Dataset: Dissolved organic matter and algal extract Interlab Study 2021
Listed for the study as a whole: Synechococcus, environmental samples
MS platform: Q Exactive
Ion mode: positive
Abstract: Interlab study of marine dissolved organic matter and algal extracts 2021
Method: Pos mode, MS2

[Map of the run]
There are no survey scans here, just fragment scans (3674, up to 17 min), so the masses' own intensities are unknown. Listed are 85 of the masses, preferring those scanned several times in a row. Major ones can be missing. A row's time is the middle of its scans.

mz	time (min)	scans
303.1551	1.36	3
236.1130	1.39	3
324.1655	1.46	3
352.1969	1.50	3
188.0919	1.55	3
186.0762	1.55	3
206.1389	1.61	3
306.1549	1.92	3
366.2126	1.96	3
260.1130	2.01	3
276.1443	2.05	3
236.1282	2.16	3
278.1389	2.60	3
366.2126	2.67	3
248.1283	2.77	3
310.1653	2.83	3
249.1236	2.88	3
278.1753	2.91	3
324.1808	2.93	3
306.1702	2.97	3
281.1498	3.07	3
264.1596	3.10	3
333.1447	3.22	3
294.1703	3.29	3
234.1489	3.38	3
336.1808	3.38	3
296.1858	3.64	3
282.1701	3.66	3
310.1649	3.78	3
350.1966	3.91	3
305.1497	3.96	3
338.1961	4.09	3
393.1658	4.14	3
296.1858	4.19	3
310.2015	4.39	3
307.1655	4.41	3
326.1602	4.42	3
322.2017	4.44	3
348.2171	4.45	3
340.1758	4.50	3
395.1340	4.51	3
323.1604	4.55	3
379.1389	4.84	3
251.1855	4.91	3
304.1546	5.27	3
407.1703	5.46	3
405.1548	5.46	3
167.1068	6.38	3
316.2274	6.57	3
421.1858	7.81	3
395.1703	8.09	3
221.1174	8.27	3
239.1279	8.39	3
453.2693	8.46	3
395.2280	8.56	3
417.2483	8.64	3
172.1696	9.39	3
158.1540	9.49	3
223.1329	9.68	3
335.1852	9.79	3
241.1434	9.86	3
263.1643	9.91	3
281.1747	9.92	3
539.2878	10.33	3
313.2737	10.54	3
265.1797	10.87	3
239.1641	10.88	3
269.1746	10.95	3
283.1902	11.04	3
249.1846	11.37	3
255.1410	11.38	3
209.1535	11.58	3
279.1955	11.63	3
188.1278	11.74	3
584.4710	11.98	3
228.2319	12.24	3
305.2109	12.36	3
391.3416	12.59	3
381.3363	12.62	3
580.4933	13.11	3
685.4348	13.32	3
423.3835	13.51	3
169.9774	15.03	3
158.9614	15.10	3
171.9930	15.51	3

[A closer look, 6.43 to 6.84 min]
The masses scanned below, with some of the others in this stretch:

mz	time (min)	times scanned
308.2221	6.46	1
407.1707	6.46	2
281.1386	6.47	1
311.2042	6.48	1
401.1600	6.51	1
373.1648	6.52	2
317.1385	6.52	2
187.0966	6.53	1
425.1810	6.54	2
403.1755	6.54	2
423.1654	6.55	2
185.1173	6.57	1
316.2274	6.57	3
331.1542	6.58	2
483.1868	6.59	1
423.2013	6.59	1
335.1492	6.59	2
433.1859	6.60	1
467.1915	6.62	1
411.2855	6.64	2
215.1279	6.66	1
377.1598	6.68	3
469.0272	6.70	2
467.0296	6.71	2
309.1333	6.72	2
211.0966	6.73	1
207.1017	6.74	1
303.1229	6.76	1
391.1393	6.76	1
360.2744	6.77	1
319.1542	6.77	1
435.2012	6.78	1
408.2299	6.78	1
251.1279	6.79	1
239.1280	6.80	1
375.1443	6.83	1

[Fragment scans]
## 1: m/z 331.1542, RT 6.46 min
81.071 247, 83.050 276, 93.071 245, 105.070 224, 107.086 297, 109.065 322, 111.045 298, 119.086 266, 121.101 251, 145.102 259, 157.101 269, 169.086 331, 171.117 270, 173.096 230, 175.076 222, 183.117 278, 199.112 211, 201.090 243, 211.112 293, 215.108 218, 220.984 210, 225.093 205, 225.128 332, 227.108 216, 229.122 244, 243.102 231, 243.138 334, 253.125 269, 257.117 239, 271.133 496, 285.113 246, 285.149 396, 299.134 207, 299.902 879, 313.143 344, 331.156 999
Mass differences fit CH2O2 to 285.149, C2H6O to 285.113, C2H4O2 to 271.133, C5H8O4 to 199.112. Fragment formulas: 313.143 C19H21O4+, 285.149 C18H21O3+, 271.133 C17H19O3+, 243.138 C16H19O2+, 225.128 C16H17O+, 169.086 C9H13O3+. C19H23O5+; most likely C19H22O5 as [M+H]+. No structure assigned.

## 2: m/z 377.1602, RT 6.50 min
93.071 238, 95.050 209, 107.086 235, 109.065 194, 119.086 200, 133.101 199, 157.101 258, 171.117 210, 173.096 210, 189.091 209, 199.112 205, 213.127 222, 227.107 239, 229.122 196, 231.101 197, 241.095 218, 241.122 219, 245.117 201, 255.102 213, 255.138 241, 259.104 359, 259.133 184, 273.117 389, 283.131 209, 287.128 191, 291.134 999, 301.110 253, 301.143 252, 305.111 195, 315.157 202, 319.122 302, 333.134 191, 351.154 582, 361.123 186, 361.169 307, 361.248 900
Assigned ions: 255.138 C17H19O2+, 227.107 C15H15O2+, 157.101 C12H13+. Composition C20H25O7+; not identified further.

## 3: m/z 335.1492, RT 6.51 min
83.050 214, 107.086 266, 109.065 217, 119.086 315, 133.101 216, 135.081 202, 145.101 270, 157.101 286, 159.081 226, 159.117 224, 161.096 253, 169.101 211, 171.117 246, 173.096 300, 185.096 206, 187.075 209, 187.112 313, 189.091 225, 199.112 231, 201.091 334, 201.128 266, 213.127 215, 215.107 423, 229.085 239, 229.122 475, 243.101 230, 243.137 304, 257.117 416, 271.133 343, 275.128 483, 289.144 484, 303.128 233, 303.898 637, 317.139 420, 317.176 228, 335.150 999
Mass differences fit H2O to 317.139, CH2O2 to 289.144, C2H4O2 to 275.128, CH2O2 + H2O to 271.133. Fragment formulas: 289.144 C17H21O4+, 275.128 C16H19O4+, 229.122 C15H17O2+, 215.107 C14H15O2+. Composition C18H23O6+; not identified further.

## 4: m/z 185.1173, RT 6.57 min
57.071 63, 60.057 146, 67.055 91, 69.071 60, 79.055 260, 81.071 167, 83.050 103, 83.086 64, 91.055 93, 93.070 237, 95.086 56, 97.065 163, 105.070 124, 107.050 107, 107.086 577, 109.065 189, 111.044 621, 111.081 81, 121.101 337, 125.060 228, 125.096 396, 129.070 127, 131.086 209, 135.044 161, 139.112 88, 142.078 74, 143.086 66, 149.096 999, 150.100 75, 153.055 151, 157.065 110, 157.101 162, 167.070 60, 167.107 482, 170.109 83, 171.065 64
Composition C10H17O3+; not identified further.

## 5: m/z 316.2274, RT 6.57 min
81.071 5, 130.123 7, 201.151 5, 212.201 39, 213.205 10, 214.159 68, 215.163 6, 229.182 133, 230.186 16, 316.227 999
Fragments: 214.159 C15H20N+, 212.201 C13H26NO+. Composition C20H30NO2+; not identified further.

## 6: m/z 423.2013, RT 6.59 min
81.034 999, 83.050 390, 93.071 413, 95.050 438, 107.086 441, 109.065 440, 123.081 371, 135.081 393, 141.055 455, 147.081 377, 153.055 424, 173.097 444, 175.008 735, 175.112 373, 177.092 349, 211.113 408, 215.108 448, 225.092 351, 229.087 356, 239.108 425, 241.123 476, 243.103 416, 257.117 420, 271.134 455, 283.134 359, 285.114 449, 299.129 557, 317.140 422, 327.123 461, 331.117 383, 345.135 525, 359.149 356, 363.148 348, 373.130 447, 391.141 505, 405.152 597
Assigned ions: 345.135 C19H21O6+, 327.123 C19H19O5+, 271.134 C17H19O3+, 241.123 C16H17O2+, 141.055 C7H9O3+, 81.034 C5H5O+. C22H31O8+; most likely C22H30O8 as [M+H]+. No structure assigned.

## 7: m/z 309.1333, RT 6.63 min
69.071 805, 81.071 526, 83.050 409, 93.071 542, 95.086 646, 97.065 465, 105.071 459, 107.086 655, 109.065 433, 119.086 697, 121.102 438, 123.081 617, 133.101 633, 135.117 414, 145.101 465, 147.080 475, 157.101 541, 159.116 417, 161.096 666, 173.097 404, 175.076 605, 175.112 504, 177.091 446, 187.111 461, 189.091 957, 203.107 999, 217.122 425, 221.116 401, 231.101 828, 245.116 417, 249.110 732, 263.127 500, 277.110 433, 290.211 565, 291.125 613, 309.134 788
Assigned product ions: 203.107 C13H15O2+, 189.091 C12H13O2+. C16H21O6+; most likely C16H20O6 as [M+H]+. No structure assigned.

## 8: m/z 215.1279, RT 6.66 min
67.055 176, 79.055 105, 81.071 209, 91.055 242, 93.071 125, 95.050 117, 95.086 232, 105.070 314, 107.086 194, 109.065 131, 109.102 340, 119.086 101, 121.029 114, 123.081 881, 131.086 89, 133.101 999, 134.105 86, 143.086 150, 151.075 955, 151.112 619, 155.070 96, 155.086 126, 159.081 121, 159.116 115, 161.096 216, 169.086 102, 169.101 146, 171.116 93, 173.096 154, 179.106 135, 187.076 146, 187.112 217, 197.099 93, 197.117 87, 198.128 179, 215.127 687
Fragment formulas: 151.112 C10H15O+, 151.075 C9H11O2+, 109.102 C8H13+, 105.070 C8H9+. C11H19O4+; most likely C11H18O4 as [M+H]+. No structure assigned.

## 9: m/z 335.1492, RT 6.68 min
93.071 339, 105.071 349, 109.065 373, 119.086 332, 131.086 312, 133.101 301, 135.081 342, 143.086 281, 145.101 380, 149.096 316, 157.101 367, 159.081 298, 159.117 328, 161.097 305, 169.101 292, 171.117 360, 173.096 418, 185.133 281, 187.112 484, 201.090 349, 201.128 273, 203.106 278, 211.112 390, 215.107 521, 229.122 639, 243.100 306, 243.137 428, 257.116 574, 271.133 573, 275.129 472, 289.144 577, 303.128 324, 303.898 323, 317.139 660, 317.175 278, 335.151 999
Assigned ions: 317.139 C18H21O5+, 229.122 C15H17O2+. Composition C18H23O6+; not identified further.

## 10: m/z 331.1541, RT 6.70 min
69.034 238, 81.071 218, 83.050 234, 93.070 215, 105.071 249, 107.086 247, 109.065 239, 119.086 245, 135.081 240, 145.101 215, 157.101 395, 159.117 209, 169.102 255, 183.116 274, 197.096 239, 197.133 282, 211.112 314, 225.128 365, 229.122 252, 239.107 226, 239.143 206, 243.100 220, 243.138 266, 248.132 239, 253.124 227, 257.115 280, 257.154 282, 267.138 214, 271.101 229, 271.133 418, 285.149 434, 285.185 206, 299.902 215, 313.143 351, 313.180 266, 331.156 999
Fragments: 313.143 C19H21O4+, 285.149 C18H21O3+, 271.133 C17H19O3+, 225.128 C16H17O+, 211.112 C15H15O+, 157.101 C12H13+. Composition C19H23O5+; not identified further.

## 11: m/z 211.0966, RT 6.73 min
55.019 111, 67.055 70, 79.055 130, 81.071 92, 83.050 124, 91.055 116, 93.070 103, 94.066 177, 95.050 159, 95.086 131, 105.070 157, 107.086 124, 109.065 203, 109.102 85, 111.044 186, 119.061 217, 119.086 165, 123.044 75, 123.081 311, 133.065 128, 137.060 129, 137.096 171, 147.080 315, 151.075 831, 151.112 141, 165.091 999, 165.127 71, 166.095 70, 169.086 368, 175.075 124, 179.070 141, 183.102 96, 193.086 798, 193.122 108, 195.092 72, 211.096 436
Peaks explained: 165.091 C10H13O2+, 151.075 C9H11O2+. C11H15O4+; most likely C11H14O4 as [M+H]+. No structure assigned.

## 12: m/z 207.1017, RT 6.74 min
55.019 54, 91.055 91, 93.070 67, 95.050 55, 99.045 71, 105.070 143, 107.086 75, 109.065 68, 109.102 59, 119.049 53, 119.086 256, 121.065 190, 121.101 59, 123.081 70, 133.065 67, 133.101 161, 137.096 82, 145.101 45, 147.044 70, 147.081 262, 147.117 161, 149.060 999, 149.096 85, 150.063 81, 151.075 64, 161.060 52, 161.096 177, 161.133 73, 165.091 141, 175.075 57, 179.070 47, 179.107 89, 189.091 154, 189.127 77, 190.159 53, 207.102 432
Fragment formulas: 149.060 C9H9O2+, 147.081 C10H11O+. Composition C12H15O3+; not identified further.

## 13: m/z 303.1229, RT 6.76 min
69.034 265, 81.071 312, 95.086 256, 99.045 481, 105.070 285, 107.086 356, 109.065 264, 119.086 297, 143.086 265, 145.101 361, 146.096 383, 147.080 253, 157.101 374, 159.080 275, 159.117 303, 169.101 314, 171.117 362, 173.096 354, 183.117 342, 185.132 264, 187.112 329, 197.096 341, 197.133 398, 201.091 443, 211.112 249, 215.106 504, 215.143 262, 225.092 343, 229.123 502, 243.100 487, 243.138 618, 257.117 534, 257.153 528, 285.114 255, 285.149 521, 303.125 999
Fragments: 229.123 C15H17O2+, 201.091 C13H13O2+, 197.133 C15H17+, 171.117 C13H15+, 157.101 C12H13+, 99.045 C5H7O2+. Composition C17H19O5+; not identified further.

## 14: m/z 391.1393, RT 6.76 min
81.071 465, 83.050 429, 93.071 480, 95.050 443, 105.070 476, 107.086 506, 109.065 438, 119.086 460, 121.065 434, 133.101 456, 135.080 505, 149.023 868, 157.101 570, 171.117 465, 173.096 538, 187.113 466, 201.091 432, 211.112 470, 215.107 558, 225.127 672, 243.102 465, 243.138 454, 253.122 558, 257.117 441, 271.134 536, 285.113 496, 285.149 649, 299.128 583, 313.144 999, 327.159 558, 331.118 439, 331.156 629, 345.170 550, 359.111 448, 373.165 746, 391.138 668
Mass differences fit C2H4O2 to 331.118, C6H8O6 to 215.107. Assigned ions: 313.144 C19H21O4+, 299.128 C18H19O4+, 285.149 C18H21O3+, 215.107 C14H15O2+, 157.101 C12H13+, 149.023 C8H5O3+. Best ion formula, uncertain: C20H23O8+.

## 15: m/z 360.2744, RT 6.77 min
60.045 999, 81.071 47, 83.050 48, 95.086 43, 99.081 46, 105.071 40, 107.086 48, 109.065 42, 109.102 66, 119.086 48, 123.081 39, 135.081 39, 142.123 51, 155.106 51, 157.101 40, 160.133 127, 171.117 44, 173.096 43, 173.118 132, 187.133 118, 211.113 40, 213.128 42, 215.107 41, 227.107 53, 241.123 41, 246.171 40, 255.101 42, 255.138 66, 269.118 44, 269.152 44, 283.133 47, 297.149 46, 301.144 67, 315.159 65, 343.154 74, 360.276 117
Assigned product ions: 187.133 C10H19O3+, 173.118 C9H17O3+, 160.133 C8H18NO2+, 142.123 C8H16NO+, 109.102 C8H13+, 60.045 C2H6NO+. C19H38NO5+; most likely C19H37NO5 as [M+H]+. No structure assigned.

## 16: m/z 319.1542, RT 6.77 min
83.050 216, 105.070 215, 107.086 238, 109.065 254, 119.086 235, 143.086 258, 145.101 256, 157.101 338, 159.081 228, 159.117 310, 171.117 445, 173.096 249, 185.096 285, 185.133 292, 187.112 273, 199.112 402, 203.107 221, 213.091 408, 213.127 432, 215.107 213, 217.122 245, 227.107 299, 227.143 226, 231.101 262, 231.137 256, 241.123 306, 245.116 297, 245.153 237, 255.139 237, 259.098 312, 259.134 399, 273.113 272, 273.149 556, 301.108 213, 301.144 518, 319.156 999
Peaks explained: 301.144 C18H21O4+, 273.149 C17H21O3+, 213.127 C15H17O+, 171.117 C13H15+. C18H23O5+; most likely C18H22O5 as [M+H]+. No structure assigned.

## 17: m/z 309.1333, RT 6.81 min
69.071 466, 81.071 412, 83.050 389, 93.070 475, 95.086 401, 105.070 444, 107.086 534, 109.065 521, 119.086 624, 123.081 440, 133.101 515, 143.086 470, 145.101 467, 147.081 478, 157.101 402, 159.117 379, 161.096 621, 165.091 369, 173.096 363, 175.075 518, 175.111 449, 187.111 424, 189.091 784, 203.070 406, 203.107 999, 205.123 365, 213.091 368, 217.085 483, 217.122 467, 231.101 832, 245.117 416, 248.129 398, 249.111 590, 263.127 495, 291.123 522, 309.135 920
Assigned product ions: 203.107 C13H15O2+, 189.091 C12H13O2+. C16H21O6+; most likely C16H20O6 as [M+H]+. No structure assigned.

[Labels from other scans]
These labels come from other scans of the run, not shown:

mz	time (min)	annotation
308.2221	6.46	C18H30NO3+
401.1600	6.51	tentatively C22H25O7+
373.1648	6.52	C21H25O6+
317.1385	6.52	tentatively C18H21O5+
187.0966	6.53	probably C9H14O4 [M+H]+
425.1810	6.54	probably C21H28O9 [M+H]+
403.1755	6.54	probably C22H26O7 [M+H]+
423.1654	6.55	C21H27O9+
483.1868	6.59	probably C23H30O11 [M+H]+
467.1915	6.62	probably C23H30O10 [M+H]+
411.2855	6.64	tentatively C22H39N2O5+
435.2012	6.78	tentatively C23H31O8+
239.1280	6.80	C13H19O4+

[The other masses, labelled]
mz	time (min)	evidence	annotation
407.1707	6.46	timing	probably [M+H-H2O]+ of the molecule that gives 425.1810 (C21H28O9)
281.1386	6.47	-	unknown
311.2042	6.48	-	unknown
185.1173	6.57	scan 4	C10H17O3+
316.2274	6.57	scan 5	C20H30NO2+
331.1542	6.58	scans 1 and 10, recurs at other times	probably C19H22O5 [M+H]+ (perhaps background, or a peak's tail)
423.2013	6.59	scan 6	probably C22H30O8 [M+H]+
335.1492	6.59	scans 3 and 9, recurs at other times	C18H23O6+ (perhaps background, or a peak's tail)
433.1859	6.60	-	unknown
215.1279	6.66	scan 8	probably C11H18O4 [M+H]+
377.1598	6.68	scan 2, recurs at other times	probably C20H25O7+ (perhaps background, or a peak's tail)
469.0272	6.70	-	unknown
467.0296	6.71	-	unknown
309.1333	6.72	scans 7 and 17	probably C16H20O6 [M+H]+
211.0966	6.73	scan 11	probably C11H14O4 [M+H]+
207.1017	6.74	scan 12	C12H15O3+
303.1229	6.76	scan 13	C17H19O5+
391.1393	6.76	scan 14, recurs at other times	tentatively C20H23O8+ (perhaps background, or a peak's tail)
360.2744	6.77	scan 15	probably C19H37NO5 [M+H]+
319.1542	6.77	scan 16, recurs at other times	probably C18H22O5 [M+H]+ (perhaps background, or a peak's tail)
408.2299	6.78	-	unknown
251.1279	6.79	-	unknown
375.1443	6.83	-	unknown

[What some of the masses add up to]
- At 6.54 min, 2 masses probably come from one molecule, C21H28O9: 425.1810 [M+H]+ and 407.1707 [M+H-H2O]+.